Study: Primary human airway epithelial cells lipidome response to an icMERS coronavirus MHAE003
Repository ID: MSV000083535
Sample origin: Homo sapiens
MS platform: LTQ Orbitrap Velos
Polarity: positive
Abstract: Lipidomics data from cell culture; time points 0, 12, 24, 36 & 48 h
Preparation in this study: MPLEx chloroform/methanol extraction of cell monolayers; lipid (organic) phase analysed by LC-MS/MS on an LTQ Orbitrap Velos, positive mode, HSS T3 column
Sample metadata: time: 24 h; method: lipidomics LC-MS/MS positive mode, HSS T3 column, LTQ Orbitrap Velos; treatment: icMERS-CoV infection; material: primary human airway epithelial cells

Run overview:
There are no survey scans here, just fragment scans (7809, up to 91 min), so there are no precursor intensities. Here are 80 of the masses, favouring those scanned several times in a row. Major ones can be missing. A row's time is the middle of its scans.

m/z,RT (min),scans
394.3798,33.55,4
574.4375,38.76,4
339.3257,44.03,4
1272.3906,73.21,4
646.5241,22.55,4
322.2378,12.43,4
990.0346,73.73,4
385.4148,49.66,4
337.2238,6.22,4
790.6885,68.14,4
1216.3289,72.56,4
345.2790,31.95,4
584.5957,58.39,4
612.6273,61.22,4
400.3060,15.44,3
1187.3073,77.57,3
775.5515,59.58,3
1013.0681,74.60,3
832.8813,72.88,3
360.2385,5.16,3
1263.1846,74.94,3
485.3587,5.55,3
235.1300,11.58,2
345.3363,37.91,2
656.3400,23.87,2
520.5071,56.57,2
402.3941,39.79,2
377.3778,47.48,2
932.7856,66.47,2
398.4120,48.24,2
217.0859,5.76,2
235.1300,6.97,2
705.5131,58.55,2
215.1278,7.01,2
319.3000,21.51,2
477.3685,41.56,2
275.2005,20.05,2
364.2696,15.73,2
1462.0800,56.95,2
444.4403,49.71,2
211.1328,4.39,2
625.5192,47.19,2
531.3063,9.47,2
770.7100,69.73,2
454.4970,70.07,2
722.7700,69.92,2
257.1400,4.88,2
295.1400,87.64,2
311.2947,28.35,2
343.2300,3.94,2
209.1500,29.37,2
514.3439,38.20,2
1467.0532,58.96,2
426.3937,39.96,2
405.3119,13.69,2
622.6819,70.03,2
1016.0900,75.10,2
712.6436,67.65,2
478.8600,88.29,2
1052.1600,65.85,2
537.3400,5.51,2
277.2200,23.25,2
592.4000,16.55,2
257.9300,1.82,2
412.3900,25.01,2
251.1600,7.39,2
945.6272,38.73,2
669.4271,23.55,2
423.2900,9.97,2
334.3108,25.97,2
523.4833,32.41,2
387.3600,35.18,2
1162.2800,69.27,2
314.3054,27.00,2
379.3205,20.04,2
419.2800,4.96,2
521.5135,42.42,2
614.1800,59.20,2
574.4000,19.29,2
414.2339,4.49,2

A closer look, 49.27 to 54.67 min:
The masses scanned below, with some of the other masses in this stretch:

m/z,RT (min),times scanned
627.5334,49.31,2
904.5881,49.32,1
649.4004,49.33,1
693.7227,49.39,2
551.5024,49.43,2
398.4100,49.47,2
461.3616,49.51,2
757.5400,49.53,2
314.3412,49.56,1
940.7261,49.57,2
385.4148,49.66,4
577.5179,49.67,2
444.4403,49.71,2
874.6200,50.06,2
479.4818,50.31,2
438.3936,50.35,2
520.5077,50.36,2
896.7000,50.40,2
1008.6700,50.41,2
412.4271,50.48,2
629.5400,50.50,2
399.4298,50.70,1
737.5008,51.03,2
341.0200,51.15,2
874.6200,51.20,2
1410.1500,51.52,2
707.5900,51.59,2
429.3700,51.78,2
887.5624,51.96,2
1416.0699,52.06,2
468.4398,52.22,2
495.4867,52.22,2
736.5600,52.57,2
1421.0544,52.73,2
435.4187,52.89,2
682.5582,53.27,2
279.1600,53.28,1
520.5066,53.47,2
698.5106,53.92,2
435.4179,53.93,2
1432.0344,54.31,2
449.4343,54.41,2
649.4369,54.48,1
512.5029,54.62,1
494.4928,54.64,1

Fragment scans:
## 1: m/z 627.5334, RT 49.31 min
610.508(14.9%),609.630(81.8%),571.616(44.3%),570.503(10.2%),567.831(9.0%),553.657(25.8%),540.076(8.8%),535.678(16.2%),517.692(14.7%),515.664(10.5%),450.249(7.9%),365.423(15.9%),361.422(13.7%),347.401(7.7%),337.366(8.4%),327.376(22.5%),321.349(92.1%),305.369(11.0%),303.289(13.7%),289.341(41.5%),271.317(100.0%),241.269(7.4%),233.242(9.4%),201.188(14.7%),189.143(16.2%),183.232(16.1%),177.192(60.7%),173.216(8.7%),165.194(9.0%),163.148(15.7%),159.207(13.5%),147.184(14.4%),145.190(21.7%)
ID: Ion formula C41H71O4+; adduct and structure open. This scan alone may not settle the call.

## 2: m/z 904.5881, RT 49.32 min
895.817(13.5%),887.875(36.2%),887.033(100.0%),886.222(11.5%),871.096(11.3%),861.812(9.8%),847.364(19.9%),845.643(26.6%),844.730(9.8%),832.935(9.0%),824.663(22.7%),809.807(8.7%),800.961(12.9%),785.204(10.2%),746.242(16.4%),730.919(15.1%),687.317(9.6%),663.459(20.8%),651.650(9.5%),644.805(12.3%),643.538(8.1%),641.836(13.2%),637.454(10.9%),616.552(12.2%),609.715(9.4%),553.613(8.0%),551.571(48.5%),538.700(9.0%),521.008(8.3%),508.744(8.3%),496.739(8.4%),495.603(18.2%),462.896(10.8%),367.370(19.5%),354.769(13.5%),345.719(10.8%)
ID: Tentative composition C47H87NO13P+. Much of the strong signal is not assigned to this ion.

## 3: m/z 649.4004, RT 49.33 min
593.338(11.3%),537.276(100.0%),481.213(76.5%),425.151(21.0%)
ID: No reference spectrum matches. Tentative formulas, best first: C40H58O5P+, score 0.19. Losses from the precursor: C4H8 to 593.338.

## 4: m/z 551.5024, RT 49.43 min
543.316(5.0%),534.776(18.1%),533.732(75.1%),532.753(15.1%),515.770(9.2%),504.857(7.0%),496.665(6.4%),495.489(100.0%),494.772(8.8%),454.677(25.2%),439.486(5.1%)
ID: Ion formula C35H67O4+; adduct and structure open. This scan alone may not settle the call.

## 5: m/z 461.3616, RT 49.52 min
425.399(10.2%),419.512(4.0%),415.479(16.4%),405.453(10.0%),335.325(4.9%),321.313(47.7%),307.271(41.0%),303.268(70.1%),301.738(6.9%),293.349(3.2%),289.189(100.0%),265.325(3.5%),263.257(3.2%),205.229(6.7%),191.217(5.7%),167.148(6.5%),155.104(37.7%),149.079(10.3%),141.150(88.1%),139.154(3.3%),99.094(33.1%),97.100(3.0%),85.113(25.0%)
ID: Ion formula C29H49O4+; adduct and structure open. This scan alone may not settle the call. Much of the strong signal is not assigned to this ion.

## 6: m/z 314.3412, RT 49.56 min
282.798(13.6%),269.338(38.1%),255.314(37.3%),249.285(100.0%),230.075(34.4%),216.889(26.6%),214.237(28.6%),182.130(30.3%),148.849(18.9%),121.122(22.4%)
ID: Tentative composition C20H44NO+. Much of the strong signal is not assigned to this ion.

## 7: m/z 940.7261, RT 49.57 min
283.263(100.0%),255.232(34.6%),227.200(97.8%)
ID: Tentatively CCCCCCCCCCCCCCCC(=O)OCCOCCOCCOCCOCCOCCOCCOCCOCCOCCOCCOC(=O)CCCCCCCCCCC or a related isomer (C50H98O14, [M+NH4]+). Estimated probability 0.63. Class: Glycerolipids.

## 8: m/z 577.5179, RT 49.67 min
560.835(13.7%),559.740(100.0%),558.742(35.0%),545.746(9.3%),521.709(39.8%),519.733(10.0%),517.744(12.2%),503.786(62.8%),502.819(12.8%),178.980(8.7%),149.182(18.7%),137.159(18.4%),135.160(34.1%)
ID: Ion formula C37H69O4+; adduct and structure open. This scan alone may not settle the call.

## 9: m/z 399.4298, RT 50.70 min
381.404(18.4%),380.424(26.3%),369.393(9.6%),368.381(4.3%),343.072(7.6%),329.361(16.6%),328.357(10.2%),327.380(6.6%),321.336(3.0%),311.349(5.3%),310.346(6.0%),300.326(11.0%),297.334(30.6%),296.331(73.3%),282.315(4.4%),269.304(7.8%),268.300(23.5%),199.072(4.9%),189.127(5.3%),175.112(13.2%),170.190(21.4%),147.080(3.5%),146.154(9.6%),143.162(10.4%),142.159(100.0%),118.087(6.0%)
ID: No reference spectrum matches. Formula: undetermined. By mass alone: 170.190 C11H24N+, 146.154 C8H20NO+, 142.159 C9H20N+, 118.087 C5H12NO2+.

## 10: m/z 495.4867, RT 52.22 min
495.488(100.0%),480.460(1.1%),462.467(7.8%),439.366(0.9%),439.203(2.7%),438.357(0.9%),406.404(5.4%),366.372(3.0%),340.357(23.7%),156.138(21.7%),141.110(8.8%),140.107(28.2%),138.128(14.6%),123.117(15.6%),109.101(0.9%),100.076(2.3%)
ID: C31H63N2O2+; most likely C31H62N2O2 as [M+H]+. No structure assigned. Estimated probability 0.92.
Ranked candidates for C31H62N2O2 [M+H]+: CCCCCCCCCCCCCCCCCCCCCC(=O)NC1CC(C)(C)N(O)C(C)(C)C1 (in silico) 0.22 | something else 0.78

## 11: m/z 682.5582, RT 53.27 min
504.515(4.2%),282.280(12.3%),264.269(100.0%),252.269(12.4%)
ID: A weak lead: HexCer 34:1;O2, C40H77NO8, [M+H-H2O]+. Estimated probability 0.60.

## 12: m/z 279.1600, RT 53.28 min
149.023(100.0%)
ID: Tentatively Dibutyl phthalate, CCCCOC(=O)c1ccccc1C(=O)OCCCC or a related isomer (C16H22O4, [M+H]+). Estimated probability 0.52. Class: Benzene and substituted derivatives.

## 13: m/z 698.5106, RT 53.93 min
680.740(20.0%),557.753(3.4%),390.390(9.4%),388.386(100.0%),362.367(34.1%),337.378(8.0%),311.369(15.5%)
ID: Ion formula C39H73NO7P+; adduct and structure open. This scan alone may not settle the call.

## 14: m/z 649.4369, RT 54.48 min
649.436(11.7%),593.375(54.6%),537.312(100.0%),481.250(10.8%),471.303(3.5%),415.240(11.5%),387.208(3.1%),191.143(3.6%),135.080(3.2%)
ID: C41H62O4P+; most likely C41H61O4P as [M+H]+. No structure assigned. Estimated probability 0.99. Class: Benzene and substituted derivatives.

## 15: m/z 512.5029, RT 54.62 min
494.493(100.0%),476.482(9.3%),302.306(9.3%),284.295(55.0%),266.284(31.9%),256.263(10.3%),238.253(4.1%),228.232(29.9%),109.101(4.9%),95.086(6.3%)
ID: [M+H]+ of Cer 32:0;O2, C32H65NO3; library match, given at the level the spectrum supports. Sum composition; the individual chains are not resolved. (ceramide)

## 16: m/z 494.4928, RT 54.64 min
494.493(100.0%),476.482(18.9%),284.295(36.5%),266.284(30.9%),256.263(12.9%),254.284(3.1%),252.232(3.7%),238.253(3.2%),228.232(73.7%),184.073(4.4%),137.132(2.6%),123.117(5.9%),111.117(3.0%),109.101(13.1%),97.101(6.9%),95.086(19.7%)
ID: Comes out with scan 15, and the two masses fit one molecule, C32H65NO3, as [M+H]+ there and [M+H-H2O]+ here. That would make the ion C32H64NO2+.

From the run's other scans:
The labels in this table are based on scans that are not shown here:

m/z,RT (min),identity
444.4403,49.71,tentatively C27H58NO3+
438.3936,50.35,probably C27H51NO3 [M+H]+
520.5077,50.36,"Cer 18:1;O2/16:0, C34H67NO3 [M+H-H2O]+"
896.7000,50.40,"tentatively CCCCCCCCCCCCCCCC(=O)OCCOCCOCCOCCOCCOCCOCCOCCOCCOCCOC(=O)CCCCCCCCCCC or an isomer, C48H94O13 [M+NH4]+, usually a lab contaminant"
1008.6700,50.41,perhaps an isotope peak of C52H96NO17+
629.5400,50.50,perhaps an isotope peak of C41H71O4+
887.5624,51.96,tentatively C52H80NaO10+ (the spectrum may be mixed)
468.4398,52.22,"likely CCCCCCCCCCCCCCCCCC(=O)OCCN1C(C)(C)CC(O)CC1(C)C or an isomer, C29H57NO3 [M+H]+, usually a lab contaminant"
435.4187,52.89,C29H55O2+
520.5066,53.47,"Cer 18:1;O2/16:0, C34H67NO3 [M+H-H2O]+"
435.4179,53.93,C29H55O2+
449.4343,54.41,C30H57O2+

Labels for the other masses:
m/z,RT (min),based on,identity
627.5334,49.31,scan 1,probably C41H71O4+
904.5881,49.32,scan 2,tentatively C47H87NO13P+ (the spectrum may be mixed)
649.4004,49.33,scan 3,unassigned
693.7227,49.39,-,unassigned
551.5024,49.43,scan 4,probably C35H67O4+
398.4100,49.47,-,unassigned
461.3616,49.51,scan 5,probably C29H49O4+ (the spectrum may be mixed)
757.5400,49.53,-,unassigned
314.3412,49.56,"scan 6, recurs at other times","tentatively C20H44NO+ (the spectrum may be mixed) (perhaps background, or a peak's tail)"
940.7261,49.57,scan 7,"tentatively CCCCCCCCCCCCCCCC(=O)OCCOCCOCCOCCOCCOCCOCCOCCOCCOCCOCCOC(=O)CCCCCCCCCCC or an isomer, C50H98O14 [M+NH4]+, usually a lab contaminant"
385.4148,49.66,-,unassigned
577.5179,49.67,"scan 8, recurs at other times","probably C37H69O4+ (perhaps background, or a peak's tail)"
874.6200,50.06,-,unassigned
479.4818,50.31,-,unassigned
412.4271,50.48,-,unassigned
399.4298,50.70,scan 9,unassigned
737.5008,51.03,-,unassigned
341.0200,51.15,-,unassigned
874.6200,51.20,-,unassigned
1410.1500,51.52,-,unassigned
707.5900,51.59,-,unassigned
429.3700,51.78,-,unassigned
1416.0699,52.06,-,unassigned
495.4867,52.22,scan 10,probably C31H62N2O2 [M+H]+
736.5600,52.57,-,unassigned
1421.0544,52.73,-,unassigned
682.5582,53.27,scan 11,"tentatively HexCer 34:1;O2, C40H77NO8 [M+H-H2O]+"
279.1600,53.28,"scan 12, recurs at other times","tentatively Dibutyl phthalate or an isomer, C16H22O4 [M+H]+, usually a lab contaminant (perhaps background, or a peak's tail)"
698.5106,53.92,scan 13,probably C39H73NO7P+
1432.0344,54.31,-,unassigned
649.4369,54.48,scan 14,probably C41H61O4P [M+H]+
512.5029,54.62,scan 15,"putatively Cer 32:0;O2, C32H65NO3 [M+H]+"
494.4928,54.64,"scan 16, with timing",probably [M+H-H2O]+ of the molecule that gives 512.5029 (putatively Cer 32:0;O2)

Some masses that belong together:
- At 54.62 min, 2 masses probably come from one molecule, putatively Cer 32:0;O2 (C32H65NO3): 512.5029 [M+H]+ and 494.4928 [M+H-H2O]+.